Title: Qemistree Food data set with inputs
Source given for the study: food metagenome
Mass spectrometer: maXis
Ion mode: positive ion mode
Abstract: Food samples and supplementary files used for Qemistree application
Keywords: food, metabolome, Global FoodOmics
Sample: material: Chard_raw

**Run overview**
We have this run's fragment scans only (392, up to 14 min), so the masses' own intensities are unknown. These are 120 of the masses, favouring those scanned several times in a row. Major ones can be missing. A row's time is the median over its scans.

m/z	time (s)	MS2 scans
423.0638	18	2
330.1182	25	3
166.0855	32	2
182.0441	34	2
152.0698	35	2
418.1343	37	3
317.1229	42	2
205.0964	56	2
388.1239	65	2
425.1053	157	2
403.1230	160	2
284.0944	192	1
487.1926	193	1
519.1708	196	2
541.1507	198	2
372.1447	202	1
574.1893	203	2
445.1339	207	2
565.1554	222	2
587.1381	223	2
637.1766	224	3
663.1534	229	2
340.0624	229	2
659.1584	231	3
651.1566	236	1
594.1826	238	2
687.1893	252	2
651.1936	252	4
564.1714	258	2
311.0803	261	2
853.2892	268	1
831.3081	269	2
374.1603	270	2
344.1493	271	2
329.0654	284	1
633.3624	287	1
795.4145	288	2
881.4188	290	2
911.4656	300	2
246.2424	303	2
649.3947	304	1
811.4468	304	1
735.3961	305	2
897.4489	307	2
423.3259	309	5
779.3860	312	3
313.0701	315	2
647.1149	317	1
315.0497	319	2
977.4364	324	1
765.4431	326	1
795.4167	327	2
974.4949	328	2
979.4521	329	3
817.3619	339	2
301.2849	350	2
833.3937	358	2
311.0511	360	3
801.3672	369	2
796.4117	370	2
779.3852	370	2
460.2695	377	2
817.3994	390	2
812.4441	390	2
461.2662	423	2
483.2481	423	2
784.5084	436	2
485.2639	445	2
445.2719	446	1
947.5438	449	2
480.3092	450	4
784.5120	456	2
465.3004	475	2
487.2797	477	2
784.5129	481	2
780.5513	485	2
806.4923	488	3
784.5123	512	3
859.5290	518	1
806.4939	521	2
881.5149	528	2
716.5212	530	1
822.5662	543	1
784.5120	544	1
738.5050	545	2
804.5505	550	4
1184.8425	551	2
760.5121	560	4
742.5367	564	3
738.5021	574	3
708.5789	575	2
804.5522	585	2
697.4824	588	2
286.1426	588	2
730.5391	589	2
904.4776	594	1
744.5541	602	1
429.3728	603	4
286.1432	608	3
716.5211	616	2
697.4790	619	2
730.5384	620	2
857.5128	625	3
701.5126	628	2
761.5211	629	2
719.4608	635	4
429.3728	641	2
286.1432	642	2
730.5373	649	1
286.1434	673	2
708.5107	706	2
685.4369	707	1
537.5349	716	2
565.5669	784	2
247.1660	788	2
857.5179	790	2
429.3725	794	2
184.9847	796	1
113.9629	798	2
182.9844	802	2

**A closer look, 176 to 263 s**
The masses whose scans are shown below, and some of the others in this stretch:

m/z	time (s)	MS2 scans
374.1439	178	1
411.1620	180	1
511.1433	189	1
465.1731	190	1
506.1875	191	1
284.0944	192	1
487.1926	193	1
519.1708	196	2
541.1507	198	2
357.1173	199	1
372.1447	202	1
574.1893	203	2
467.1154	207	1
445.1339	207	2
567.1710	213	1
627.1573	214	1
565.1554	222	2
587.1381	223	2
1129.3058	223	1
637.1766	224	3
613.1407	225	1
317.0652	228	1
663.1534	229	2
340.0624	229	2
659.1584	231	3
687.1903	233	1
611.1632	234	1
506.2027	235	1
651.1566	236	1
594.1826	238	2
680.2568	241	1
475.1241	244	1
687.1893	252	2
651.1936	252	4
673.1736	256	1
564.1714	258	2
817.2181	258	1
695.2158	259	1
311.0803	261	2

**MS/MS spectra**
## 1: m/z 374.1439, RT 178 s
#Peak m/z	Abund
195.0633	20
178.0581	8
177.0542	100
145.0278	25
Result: Tentatively COc1cc(C=CC(=O)O)ccc1OC1OC(CO)C(O)C(O)C1O or a related isomer (C16H20O9, [M+NH4]+). Estimated probability 0.60. Likely class: Organooxygen compounds.
Fragment ions: m/z 195.0633 C10H11O4+ (loss of C6H13NO5) | m/z 177.0542 C10H9O3+ (loss of C6H15NO6) | m/z 145.0278 C9H5O2+

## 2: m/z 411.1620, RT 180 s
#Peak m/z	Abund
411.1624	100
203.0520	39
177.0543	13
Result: Tentative composition C18H28NaO9+. Estimated probability 0.89.
Fragment ions: m/z 411.1624 precursor | m/z 203.0520 C6H12NaO6+ | m/z 177.0543 C10H9O3+

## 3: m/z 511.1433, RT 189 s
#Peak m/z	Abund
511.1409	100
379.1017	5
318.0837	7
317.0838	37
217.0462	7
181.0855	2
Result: Tentative composition C21H28NaO13+. Estimated probability 0.82.
Ranked candidates for C21H28O13 [M+Na]+: 12% COc1cc(C=CC(=O)O)ccc1OC1OC(CO)C(O)C(O)C1OC1OCC(O)(CO)C1O | 7% CC1Cc2cc(OC3OC(COC4OCC(O)(CO)C4O)C(O)C(O)C3O)cc(O)c2C(=O)O1 | 4% COc1cc(C=CC(=O)OC2OC(COC3OCC(O)C(O)C3O)C(O)C(O)C2O)ccc1O | 77% none of these
Fragment ions: m/z 511.1409 precursor | m/z 379.1017 C18H19O9+ | m/z 217.0462 C10H10NaO4+ | m/z 181.0855 C10H13O3+

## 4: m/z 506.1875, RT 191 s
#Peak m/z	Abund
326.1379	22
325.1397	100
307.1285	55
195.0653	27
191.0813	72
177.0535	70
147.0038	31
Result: Tentative composition C21H32NO13+. This ion alone may not settle the call. Estimated probability 0.80.
Fragment ions: m/z 326.1379 C19H20NO4+ | m/z 325.1397 C20H21O4+ | m/z 195.0653 C10H11O4+ | m/z 177.0535 C10H9O3+

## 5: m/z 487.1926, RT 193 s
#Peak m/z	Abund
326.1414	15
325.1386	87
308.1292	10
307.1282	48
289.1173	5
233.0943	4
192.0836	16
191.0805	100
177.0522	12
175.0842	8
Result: Likely formula C21H30N2O11 ([M+H]+, ion C21H31N2O11+). Estimated probability 0.86. Likely class: Diazanaphthalenes.
Fragment ions: m/z 325.1386 C15H21N2O6+ (loss of C6H10O5) | m/z 307.1282 C15H19N2O5+ (loss of C6H12O6) | m/z 289.1173 C15H17N2O4+ (loss of C6H14O7) | m/z 233.0943 C17H13O+ | m/z 191.0805 C10H11N2O2+

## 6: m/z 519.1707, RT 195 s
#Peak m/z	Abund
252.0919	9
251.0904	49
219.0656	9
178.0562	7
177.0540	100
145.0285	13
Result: Composition C22H31O14+; not identified further. Estimated probability 0.99.
Fragment ions: m/z 251.0904 C13H15O5+ | m/z 219.0656 C12H11O4+ | m/z 177.0540 C10H9O3+ | m/z 145.0285 C9H5O2+

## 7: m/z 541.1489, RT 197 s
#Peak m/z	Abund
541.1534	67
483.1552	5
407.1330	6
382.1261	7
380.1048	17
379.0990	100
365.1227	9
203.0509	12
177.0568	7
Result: Likely formula C22H30O14 ([M+Na]+, ion C22H30NaO14+). Estimated probability 0.97. Likely class: Cinnamic acids and derivatives.
Ranked candidates for C22H30O14 [M+Na]+: 17% Arillatose B, COc1cc(C=CC(=O)OCC2OC(OC3(CO)OC(CO)C(O)C3O)C(O)C(O)C2O)ccc1O | 6% COc1cc(C=CC(=O)OCC2OC(CO)(OC3OC(CO)C(O)C(O)C3O)C(O)C2O)ccc1O | 5% Sibiricose A5, COc1cc(C=CC(=O)OC2C(O)C(CO)OC2(CO)OC2OC(CO)C(O)C(O)C2O)ccc1O | 72% none of these
Fragment ions: m/z 541.1534 precursor | m/z 407.1330 C20H23O9+ | m/z 379.0990 C16H20NaO9+ (loss of C6H10O5) | m/z 365.1227 C18H21O8+ (loss of C4H9NaO6) | m/z 203.0509 C6H12NaO6+

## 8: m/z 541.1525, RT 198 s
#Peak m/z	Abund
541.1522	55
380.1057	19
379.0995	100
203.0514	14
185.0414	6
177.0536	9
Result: Likely formula C22H30O14 ([M+Na]+, ion C22H30NaO14+). Estimated probability 0.99. Likely class: Cinnamic acids and derivatives.
Ranked candidates for C22H30O14 [M+Na]+: 17% Arillatose B, COc1cc(C=CC(=O)OCC2OC(OC3(CO)OC(CO)C(O)C3O)C(O)C(O)C2O)ccc1O | 6% COc1cc(C=CC(=O)OCC2OC(CO)(OC3OC(CO)C(O)C(O)C3O)C(O)C2O)ccc1O | 5% Sibiricose A5, COc1cc(C=CC(=O)OC2C(O)C(CO)OC2(CO)OC2OC(CO)C(O)C(O)C2O)ccc1O | 72% none of these
Fragment ions: m/z 541.1522 precursor | m/z 203.0514 C6H12NaO6+ | m/z 185.0414 C6H10NaO5+ | m/z 177.0536 C10H9O3+

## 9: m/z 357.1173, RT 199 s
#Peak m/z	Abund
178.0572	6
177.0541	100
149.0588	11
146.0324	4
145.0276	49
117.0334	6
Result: Likely formula C16H20O9 ([M+H]+, ion C16H21O9+). Estimated probability 0.99. Likely class: Cinnamic acids and derivatives.
Ranked candidates for C16H20O9 [M+H]+: 20% Feruloyl Hexoside, COc1cc(C=CC(=O)OC2OC(CO)C(O)C(O)C2O)ccc1O | 8% HY-N2723, COc1cc(C=CC(=O)OCC2OC(O)C(O)C(O)C2O)ccc1O | 72% none of these
Fragment ions: m/z 177.0541 C10H9O3+ (loss of C6H12O6) | m/z 149.0588 C9H9O2+ | m/z 145.0276 C9H5O2+ | m/z 117.0334 C8H5O+

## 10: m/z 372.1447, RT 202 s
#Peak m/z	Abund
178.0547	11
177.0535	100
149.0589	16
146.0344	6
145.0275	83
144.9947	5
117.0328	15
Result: Composition C20H22NO6+; not identified further. Estimated probability 0.97. Likely class: Cinnamic acids and derivatives.
Fragment ions: m/z 177.0535 C10H9O3+ (loss of C10H13NO3) | m/z 149.0589 C9H9O2+ | m/z 145.0275 C9H5O2+ | m/z 117.0328 C8H5O+

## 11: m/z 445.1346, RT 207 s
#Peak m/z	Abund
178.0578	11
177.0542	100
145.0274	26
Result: Likely formula C19H24O12 ([M+H]+, ion C19H25O12+). Estimated probability 0.99. Likely class: Organooxygen compounds.
Fragment ions: m/z 177.0542 C10H9O3+ | m/z 145.0274 C9H5O2+

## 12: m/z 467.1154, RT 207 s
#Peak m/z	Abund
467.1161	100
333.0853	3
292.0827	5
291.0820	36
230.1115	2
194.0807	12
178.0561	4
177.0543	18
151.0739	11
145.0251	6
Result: Elutes with scan 11, and together they fit one molecule, C19H24O12, as [M+H]+ there and [M+Na]+ here. Tentatively COc1cc(C=CC(=O)OCC(O)COC2OC(C(=O)O)C(O)C(O)C2O)ccc1O or a related isomer (C19H24O12, [M+Na]+). Estimated probability 0.60. Likely class: Organooxygen compounds.
Ranked candidates for C19H24O12 [M+Na]+: 15% COc1cc(C=CC(=O)OCC(O)COC2OC(C(=O)O)C(O)C(O)C2O)ccc1O | 3% COc1cc(C=CC(=O)OCC(CO)OC2OC(C(=O)O)C(O)C(O)C2O)ccc1O (in silico) | 82% none of these
Fragment ions: m/z 467.1161 precursor | m/z 291.0820 C13H16NaO6+ (loss of C6H8O6) | m/z 177.0543 C10H9O3+ | m/z 151.0739 C9H11O2+ | m/z 145.0251 C7H6NaO2+

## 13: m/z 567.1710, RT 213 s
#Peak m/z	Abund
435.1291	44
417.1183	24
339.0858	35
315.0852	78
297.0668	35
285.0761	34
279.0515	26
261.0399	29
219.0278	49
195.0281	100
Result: Tentatively O=C1CC(c2ccc(O)cc2)Oc2cc(O)c(C3OC(CO)C(O)C(O)C3OC3OCC(O)C(O)C3O)c(O)c21 or a related isomer (C26H30O14, [M+H]+). Estimated probability 0.52. Likely class: Flavonoids.
Fragment ions: m/z 435.1291 C21H23O10+ (loss of C5H8O4) | m/z 417.1183 C21H21O9+ (loss of C5H10O5) | m/z 339.0858 C19H15O6+ | m/z 315.0852 C17H15O6+ | m/z 285.0761 C16H13O5+ | m/z 261.0399 C13H9O6+ | m/z 219.0278 C11H7O5+ | m/z 195.0281 C9H7O5+

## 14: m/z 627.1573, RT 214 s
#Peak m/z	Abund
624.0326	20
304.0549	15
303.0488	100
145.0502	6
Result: Composition C27H31O17+; not identified further. Estimated probability 0.99. Likely class: Flavonoids.
Ranked candidates: 18% Delphinidin 3,5-diglucoside, OCC1OC(Oc2cc3c(OC4OC(CO)C(O)C(O)C4O)cc(O)cc3[o+]c2-c2cc(O)c(O)c(O)c2)C(O)C(O)C1O as [M]+ | 8% q-Gal-glu, O=c1c(OC2OC(CO)C(O)C(O)C2O)c(-c2ccc(O)c(O)c2)oc2cc(OC3OC(CO)C(O)C(O)C3O)cc(O)c12 as [M+H]+ | 74% none of these
Fragment ions: m/z 303.0488 C15H11O7+

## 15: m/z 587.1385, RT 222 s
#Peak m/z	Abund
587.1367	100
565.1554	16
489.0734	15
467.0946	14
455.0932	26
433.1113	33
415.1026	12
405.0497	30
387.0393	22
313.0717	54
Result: Tentatively O=c1cc(-c2ccc(O)cc2)oc2c(C3OC(CO)C(O)C(O)C3OC3OC(CO)C(O)C3O)c(O)cc(O)c12 or a related isomer (C26H28O14, [M+Na]+). This ion alone may not settle the call. Estimated probability 0.52.
Fragment ions: m/z 587.1367 precursor | m/z 455.0932 C21H20NaO10+ (loss of C5H8O4) | m/z 313.0717 C8H18NaO11+

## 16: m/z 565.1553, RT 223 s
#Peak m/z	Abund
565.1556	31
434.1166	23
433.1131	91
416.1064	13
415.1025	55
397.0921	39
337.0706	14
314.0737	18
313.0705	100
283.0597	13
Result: Comes out with scan 15, and together they fit one molecule, C26H28O14, as [M+Na]+ there and [M+H]+ here. The ion is then C26H29O14+.
Fragment ions: m/z 565.1556 precursor | m/z 433.1131 C21H21O10+ (loss of C5H8O4) | m/z 415.1025 C21H19O9+ (loss of C5H10O5) | m/z 397.0921 C21H17O8+ (loss of C5H12O6) | m/z 337.0706 C19H13O6+ | m/z 313.0705 C17H13O6+ | m/z 283.0597 C16H11O5+

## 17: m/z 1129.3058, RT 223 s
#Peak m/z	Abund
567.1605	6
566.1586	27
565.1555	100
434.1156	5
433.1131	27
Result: Comes out with scan 15, and the two masses fit one molecule, C26H28O14, as [M+Na]+ there and [2M+H]+ here. The ion is then C52H57O28+.

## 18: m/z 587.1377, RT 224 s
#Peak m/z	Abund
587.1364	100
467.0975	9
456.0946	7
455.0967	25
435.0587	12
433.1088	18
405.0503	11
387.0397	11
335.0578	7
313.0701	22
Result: Tentatively O=c1cc(-c2ccc(O)cc2)oc2c(C3OC(CO)C(O)C(O)C3OC3OC(CO)C(O)C3O)c(O)cc(O)c12 or a related isomer (C26H28O14, [M+Na]+). This ion alone may not settle the call. Estimated probability 0.52.
Fragment ions: m/z 587.1364 precursor | m/z 467.0975 C24H19O10+ | m/z 455.0967 C23H19O10+ | m/z 313.0701 C17H13O6+

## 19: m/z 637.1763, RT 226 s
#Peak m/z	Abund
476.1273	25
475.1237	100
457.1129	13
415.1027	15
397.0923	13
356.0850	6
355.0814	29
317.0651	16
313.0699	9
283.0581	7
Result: Likely formula C29H32O16 ([M+H]+, ion C29H33O16+). Estimated probability 0.99. Likely class: Flavonoids.
Fragment ions: m/z 475.1237 C23H23O11+ (loss of C6H10O5) | m/z 457.1129 C23H21O10+ (loss of C6H12O6) | m/z 415.1027 C21H19O9+ | m/z 397.0923 C21H17O8+ | m/z 355.0814 C19H15O7+ | m/z 317.0651 C16H13O7+ | m/z 313.0699 C17H13O6+ | m/z 283.0581 C16H11O5+

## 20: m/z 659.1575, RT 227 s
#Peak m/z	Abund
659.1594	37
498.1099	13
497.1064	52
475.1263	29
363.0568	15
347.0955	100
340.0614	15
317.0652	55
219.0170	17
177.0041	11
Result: Likely formula C29H32O16 ([M+Na]+, ion C29H32NaO16+). A better scan would help confirm this. Estimated probability 0.75.
Fragment ions: m/z 659.1594 precursor | m/z 317.0652 C16H13O7+

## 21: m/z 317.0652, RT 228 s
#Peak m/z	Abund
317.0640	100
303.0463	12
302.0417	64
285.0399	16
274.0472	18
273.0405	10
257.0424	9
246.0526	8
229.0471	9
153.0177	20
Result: Composition C16H13O7+; not identified further. Estimated probability 1.00. Likely class: Flavonoids.
Fragment ions: m/z 317.0640 precursor | m/z 302.0417 C15H10O7+• | m/z 285.0399 C15H9O6+ (loss of CH4O) | m/z 274.0472 C14H10O6+• | m/z 257.0424 C14H9O5+ (loss of C2H4O2) | m/z 246.0526 C13H10O5+• | m/z 229.0471 C13H9O4+ (loss of C3H4O3) | m/z 153.0177 C7H5O4+ (loss of C9H8O3)

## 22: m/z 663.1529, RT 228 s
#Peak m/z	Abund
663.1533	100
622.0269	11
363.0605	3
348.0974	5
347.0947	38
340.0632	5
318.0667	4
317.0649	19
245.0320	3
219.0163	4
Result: Tentatively Isorhamnetin 3-gentiobioside, COc1cc(-c2oc3cc(O)cc(O)c3c(=O)c2OC2OC(COC3OC(CO)C(O)C(O)C3O)C(O)C(O)C2O)ccc1O or a related isomer (C28H32O17, [M+Na]+). Estimated probability 0.51. Likely class: Flavonoids.
Ranked candidates for C28H32O17 [M+Na]+: 16% Isorhamnetin 3-gentiobioside, COc1cc(-c2oc3cc(O)cc(O)c3c(=O)c2OC2OC(COC3OC(CO)C(O)C(O)C3O)C(O)C(O)C2O)ccc1O | 13% COc1cc(O)c2c(=O)c(OC3OC(COC4OC(CO)C(O)C(O)C4O)C(O)C(O)C3O)c(-c3ccc(O)c(O)c3)oc2c1 | 71% none of these
Fragment ions: m/z 663.1533 precursor | m/z 340.0632 C11H16O12+• | m/z 317.0649 C16H13O7+

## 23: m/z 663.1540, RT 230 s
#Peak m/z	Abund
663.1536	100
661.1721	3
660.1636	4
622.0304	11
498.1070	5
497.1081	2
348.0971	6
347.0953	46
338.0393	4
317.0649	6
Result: Tentatively Isorhamnetin 3-gentiobioside, COc1cc(-c2oc3cc(O)cc(O)c3c(=O)c2OC2OC(COC3OC(CO)C(O)C(O)C3O)C(O)C(O)C2O)ccc1O or a related isomer (C28H32O17, [M+Na]+). Estimated probability 0.52. Likely class: Flavonoids.
Ranked candidates for C28H32O17 [M+Na]+: 17% Isorhamnetin 3-gentiobioside, COc1cc(-c2oc3cc(O)cc(O)c3c(=O)c2OC2OC(COC3OC(CO)C(O)C(O)C3O)C(O)C(O)C2O)ccc1O | 13% COc1cc(O)c2c(=O)c(OC3OC(COC4OC(CO)C(O)C(O)C4O)C(O)C(O)C3O)c(-c3ccc(O)c(O)c3)oc2c1 | 70% none of these
Fragment ions: m/z 663.1536 precursor | m/z 317.0649 C16H13O7+

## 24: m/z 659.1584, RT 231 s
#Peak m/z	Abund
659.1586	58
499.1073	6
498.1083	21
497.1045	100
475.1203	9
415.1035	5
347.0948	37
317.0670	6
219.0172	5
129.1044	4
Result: Likely formula C29H32O16 ([M+Na]+, ion C29H32NaO16+). Estimated probability 0.77.
Ranked candidates for C29H32O16 [M+Na]+: 11% Germanasim E, COc1c2c(cc3occ(-c4ccc(OC5OC(COC6OC(CO)C(O)C(O)C6O)C(O)C(O)C5O)cc4)c(=O)c13)OCO2 | 89% none of these

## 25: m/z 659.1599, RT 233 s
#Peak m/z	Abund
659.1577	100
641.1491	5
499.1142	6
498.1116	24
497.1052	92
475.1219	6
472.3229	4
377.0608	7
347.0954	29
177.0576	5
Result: Likely formula C29H32O16 ([M+Na]+, ion C29H32NaO16+). Estimated probability 0.80.
Ranked candidates for C29H32O16 [M+Na]+: 11% Germanasim E, COc1c2c(cc3occ(-c4ccc(OC5OC(COC6OC(CO)C(O)C(O)C6O)C(O)C(O)C5O)cc4)c(=O)c13)OCO2 | 89% none of these
Fragment ions: m/z 659.1577 precursor | m/z 641.1491 C29H30NaO15+ (loss of H2O) | m/z 377.0608 C19H14NaO7+

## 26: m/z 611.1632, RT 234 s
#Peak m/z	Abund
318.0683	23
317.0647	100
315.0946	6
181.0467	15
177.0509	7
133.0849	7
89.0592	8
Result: Composition C27H31O16+; not identified further. Estimated probability 0.99. Likely class: Flavonoids.
Fragment ions: m/z 317.0647 C16H13O7+ | m/z 133.0849 C6H13O3+ | m/z 89.0592 C4H9O2+

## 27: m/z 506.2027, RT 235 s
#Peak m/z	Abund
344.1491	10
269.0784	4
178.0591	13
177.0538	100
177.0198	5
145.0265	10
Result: Likely formula C25H31NO10 ([M+H]+, ion C25H32NO10+). Estimated probability 0.96. Likely class: Organooxygen compounds.
Ranked candidates for C25H31NO10 [M+H]+: 28% Cimicifugamide, COc1cc(CCNC(=O)C=Cc2ccc(OC3OC(CO)C(O)C(O)C3O)c(OC)c2)ccc1O | 13% COc1cc(C=CC(=O)NCCc2ccc(OC3OC(CO)C(O)C(O)C3O)c(OC)c2)ccc1O (in silico) | 59% none of these
Fragment ions: m/z 344.1491 C19H22NO5+ (loss of C6H10O5) | m/z 269.0784 C16H13O4+ | m/z 177.0538 C10H9O3+

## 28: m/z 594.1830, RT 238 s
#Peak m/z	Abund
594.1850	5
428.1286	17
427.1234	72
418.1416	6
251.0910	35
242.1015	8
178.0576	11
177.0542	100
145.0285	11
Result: Tentative composition C27H32NO14+. Estimated probability 0.53.
Fragment ions: m/z 594.1850 precursor | m/z 427.1234 C19H23O11+ (loss of C8H9NO3) | m/z 251.0910 C13H15O5+ | m/z 242.1015 C11H16NO5+ | m/z 177.0542 C10H9O3+ | m/z 145.0285 C9H5O2+

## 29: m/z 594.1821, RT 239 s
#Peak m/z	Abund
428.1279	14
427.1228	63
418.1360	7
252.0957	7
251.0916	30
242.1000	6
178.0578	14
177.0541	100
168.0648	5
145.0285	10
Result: Tentative composition C27H32NO14+. Estimated probability 0.53.
Fragment ions: m/z 427.1228 C19H23O11+ (loss of C8H9NO3) | m/z 251.0916 C13H15O5+ | m/z 242.1000 C11H16NO5+ | m/z 177.0541 C10H9O3+ | m/z 168.0648 C8H10NO3+ | m/z 145.0285 C9H5O2+

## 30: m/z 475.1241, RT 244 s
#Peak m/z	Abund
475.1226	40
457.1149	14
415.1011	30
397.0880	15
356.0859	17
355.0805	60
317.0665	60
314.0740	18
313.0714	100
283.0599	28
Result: Likely formula C23H22O11 ([M+H]+, ion C23H23O11+). Estimated probability 0.92.
Fragment ions: m/z 475.1226 precursor | m/z 415.1011 C21H19O9+ (loss of C2H4O2) | m/z 397.0880 C21H17O8+ (loss of C2H6O3) | m/z 355.0805 C19H15O7+ (loss of C4H8O4) | m/z 313.0714 C17H13O6+ (loss of C6H10O5) | m/z 283.0599 C16H11O5+ (loss of C7H12O6)

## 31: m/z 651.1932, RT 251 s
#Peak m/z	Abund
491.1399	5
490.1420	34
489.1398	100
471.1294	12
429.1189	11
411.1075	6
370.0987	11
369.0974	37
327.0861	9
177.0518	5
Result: Likely formula C30H34O16 ([M+H]+, ion C30H35O16+).

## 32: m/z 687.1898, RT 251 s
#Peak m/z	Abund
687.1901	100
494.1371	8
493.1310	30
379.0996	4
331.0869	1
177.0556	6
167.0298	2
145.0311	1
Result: Composition C31H36NaO16+; not identified further. Estimated probability 0.93. Likely class: Cinnamic acids and derivatives.
Fragment ions: m/z 687.1901 precursor | m/z 331.0869 C10H19O12+ | m/z 167.0298 C6H8NaO4+

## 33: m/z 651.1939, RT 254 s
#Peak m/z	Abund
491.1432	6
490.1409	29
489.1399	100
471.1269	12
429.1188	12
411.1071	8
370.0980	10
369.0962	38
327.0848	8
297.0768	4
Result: Likely formula C30H34O16 ([M+H]+, ion C30H35O16+).

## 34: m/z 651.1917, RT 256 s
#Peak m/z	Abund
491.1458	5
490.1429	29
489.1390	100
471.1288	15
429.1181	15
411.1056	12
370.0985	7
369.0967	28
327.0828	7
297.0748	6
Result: Likely formula C30H34O16 ([M+H]+, ion C30H35O16+). Estimated probability 0.98. Likely class: Flavonoids.
Fragment ions: m/z 489.1390 C24H25O11+ (loss of C6H10O5) | m/z 471.1288 C24H23O10+ (loss of C6H12O6) | m/z 429.1181 C22H21O9+ | m/z 411.1056 C22H19O8+ | m/z 369.0967 C20H17O7+ | m/z 327.0828 C18H15O6+ | m/z 297.0748 C17H13O5+

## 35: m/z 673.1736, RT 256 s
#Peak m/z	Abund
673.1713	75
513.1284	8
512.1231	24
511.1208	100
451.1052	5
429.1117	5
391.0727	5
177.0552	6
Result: Appears at about the same time as scan 31, and the two masses fit one molecule, C30H34O16, as [M+H]+ there and [M+Na]+ here. That would make the ion C30H34NaO16+.
Fragment ions: m/z 673.1713 precursor | m/z 429.1117 C20H22NaO9+ | m/z 391.0727 C11H19O15+

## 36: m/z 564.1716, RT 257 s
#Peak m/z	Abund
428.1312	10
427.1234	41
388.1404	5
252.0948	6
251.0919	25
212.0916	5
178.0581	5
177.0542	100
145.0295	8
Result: Likely formula C26H29NO13 ([M+H]+, ion C26H30NO13+). Estimated probability 0.89.
Fragment ions: m/z 428.1312 C22H22NO8+ (loss of C4H8O5) | m/z 427.1234 C19H23O11+ (loss of C7H7NO2) | m/z 251.0919 C13H15O5+ | m/z 212.0916 C10H14NO4+ | m/z 177.0542 C10H9O3+

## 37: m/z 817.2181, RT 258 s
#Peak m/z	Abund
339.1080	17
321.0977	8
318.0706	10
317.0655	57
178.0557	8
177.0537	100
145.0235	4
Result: Tentatively COc1cc(C=CC(=O)OCC2OC(OC3C(Oc4c(-c5ccc(O)c(OC)c5)oc5cc(O)cc(O)c5c4=O)OC(CO)C(O)C3O)C(O)C(O)C2O)ccc1O or a related isomer (C38H40O20, [M+H]+). Estimated probability 0.53. Likely class: Flavonoids.
Ranked candidates for C38H40O20 [M+H]+: 17% COc1cc(C=CC(=O)OCC2OC(OC3C(Oc4c(-c5ccc(O)c(OC)c5)oc5cc(O)cc(O)c5c4=O)OC(CO)C(O)C3O)C(O)C(O)C2O)ccc1O | 3% COc1cc(C=CC(=O)OCC2OC(Oc3c(-c4ccc(O)c(OC)c4)oc4cc(O)cc(O)c4c3=O)C(OC3OC(CO)C(O)C(O)C3O)C(O)C2O)ccc1O (in silico) | 3% COc1cc(C=CC(=O)OCC2OC(Oc3c(-c4ccc(O)c(OC)c4)oc4cc(OC5OC(CO)C(O)C(O)C5O)cc(O)c4c3=O)C(O)C(O)C2O)ccc1O (in silico) | 77% none of these
Fragment ions: m/z 339.1080 C16H19O8+ | m/z 321.0977 C16H17O7+ | m/z 317.0655 C16H13O7+ | m/z 177.0537 C10H9O3+

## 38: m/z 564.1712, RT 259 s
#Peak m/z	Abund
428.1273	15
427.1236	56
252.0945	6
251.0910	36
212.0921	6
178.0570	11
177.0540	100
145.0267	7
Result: Likely formula C26H29NO13 ([M+H]+, ion C26H30NO13+). Estimated probability 0.89.
Fragment ions: m/z 251.0910 C13H15O5+ | m/z 212.0921 C10H14NO4+ | m/z 177.0540 C10H9O3+ | m/z 145.0267 C9H5O2+

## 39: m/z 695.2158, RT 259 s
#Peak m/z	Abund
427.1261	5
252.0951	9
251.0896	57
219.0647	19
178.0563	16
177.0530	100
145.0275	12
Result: Likely formula C32H38O17 ([M+H]+, ion C32H39O17+). Estimated probability 0.91. Likely class: Cinnamic acids and derivatives.
Ranked candidates for C32H38O17 [M+H]+: 21% Securoside A, COc1cc(C=CC(=O)OCC2OC(OC3(CO)OC(CO)C(O)C3OC(=O)C=Cc3ccc(O)c(OC)c3)C(O)C(O)C2O)ccc1O | 3% COc1cc(C=CC(=O)OCC2OC(OC3(CO)OC(CO)C(OC(=O)C=Cc4ccc(O)c(OC)c4)C3O)C(O)C(O)C2O)ccc1O | 76% none of these
Fragment ions: m/z 427.1261 C12H27O16+ | m/z 251.0896 C13H15O5+ | m/z 219.0647 C12H11O4+ | m/z 177.0530 C10H9O3+ | m/z 145.0275 C9H5O2+

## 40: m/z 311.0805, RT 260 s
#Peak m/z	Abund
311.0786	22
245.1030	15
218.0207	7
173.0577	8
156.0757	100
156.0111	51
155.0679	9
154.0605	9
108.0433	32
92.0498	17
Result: [M+H]+ of C12H14N4O4S, probably Sulfadimethoxine, COc1cc(NS(=O)(=O)c2ccc(N)cc2)nc(OC)n1. Estimated probability 0.79. Likely class: Benzene and substituted derivatives.
Ranked candidates for C12H14N4O4S [M+H]+: 79% Sulfadimethoxine, COc1cc(NS(=O)(=O)c2ccc(N)cc2)nc(OC)n1 | 9% sulphamoprine, COc1cc(OC)nc(NS(=O)(=O)c2ccc(N)cc2)n1 | 5% Sulfadoxine, COc1ncnc(NS(=O)(=O)c2ccc(N)cc2)c1OC | 7% none of these
Fragment ions: m/z 311.0786 precursor | m/z 245.1030 C12H13N4O2+ (loss of H2O2S) | m/z 218.0207 C6H8N3O4S+ (*S(=O)(=O)Nc1cc(OC)nc(OC)n1) | m/z 156.0757 C6H10N3O2+ (*Nc1cc(OC)nc(OC)n1) | m/z 156.0111 C6H6NO2S+ (*S(=O)(=O)c1ccc(N)cc1) | m/z 154.0605 C6H8N3O2+ (*Nc1cc(OC)nc(OC)n1) | m/z 108.0433 C6H6NO+ | m/z 92.0498 C6H6N+ (*c1ccc(N)cc1)

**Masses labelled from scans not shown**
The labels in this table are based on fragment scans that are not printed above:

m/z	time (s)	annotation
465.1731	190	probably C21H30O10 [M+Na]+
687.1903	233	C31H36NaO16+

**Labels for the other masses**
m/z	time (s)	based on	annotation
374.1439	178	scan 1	tentatively COc1cc(C=CC(=O)O)ccc1OC1OC(CO)C(O)C(O)C1O or an isomer, C16H20O9 [M+NH4]+
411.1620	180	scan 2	tentatively C18H28NaO9+
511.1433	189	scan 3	tentatively C21H28NaO13+
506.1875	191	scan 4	tentatively C21H32NO13+
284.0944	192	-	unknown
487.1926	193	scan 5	probably C21H30N2O11 [M+H]+
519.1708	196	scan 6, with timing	probably [M+H]+ of the molecule that gives 541.1507 (C22H30O14)
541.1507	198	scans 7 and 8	probably C22H30O14 [M+Na]+
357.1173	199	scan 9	probably C16H20O9 [M+H]+
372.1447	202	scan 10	C20H22NO6+
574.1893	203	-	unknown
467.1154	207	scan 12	tentatively COc1cc(C=CC(=O)OCC(O)COC2OC(C(=O)O)C(O)C(O)C2O)ccc1O or an isomer, C19H24O12 [M+Na]+
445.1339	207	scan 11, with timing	probably [M+H]+ of the molecule that gives 467.1154 (C19H24O12)
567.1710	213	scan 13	tentatively O=C1CC(c2ccc(O)cc2)Oc2cc(O)c(C3OC(CO)C(O)C(O)C3OC3OCC(O)C(O)C3O)c(O)c21 or an isomer, C26H30O14 [M+H]+
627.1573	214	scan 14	C27H31O17+
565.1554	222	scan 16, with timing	probably [M+H]+ of the molecule that gives 587.1381 (C26H28O14)
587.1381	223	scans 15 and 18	tentatively O=c1cc(-c2ccc(O)cc2)oc2c(C3OC(CO)C(O)C(O)C3OC3OC(CO)C(O)C3O)c(O)cc(O)c12 or an isomer, C26H28O14 [M+Na]+
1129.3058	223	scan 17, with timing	probably [2M+H]+ of the molecule that gives 587.1381 (C26H28O14)
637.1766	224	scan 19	probably C29H32O16 [M+H]+
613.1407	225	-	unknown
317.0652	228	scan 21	C16H13O7+
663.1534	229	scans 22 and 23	tentatively Isorhamnetin 3-gentiobioside or an isomer, C28H32O17 [M+Na]+
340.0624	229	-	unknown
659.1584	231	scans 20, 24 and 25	probably C29H32O16 [M+Na]+
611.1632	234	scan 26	C27H31O16+
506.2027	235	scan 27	probably C25H31NO10 [M+H]+
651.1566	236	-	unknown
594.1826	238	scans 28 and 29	tentatively C27H32NO14+
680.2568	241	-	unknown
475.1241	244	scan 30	probably C23H22O11 [M+H]+
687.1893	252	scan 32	C31H36NaO16+
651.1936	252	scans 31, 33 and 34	probably C30H34O16 [M+H]+
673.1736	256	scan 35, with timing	probably [M+Na]+ of the molecule that gives 651.1936 (C30H34O16)
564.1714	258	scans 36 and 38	probably C26H29NO13 [M+H]+
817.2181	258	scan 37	tentatively COc1cc(C=CC(=O)OCC2OC(OC3C(Oc4c(-c5ccc(O)c(OC)c5)oc5cc(O)cc(O)c5c4=O)OC(CO)C(O)C3O)C(O)C(O)C2O)ccc1O or an isomer, C38H40O20 [M+H]+
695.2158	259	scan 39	probably C32H38O17 [M+H]+
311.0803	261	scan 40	likely Sulfadimethoxine, C12H14N4O4S [M+H]+, often an added standard

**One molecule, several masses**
- At 198 s, 2 masses probably come from one molecule, C22H30O14: 541.1507 [M+Na]+ and 519.1708 [M+H]+.
- At 207 s, 2 masses probably come from one molecule, tentatively COc1cc(C=CC(=O)OCC(O)COC2OC(C(=O)O)C(O)C(O)C2O)ccc1O or an isomer (C19H24O12): 467.1154 [M+Na]+ and 445.1339 [M+H]+.
- At 223 s, 3 masses probably come from one molecule, tentatively O=c1cc(-c2ccc(O)cc2)oc2c(C3OC(CO)C(O)C(O)C3OC3OC(CO)C(O)C3O)c(O)cc(O)c12 or an isomer (C26H28O14): 587.1381 [M+Na]+, 565.1554 [M+H]+ and 1129.3058 [2M+H]+.
- At 252 s, 2 masses probably come from one molecule, C30H34O16: 651.1936 [M+H]+ and 673.1736 [M+Na]+.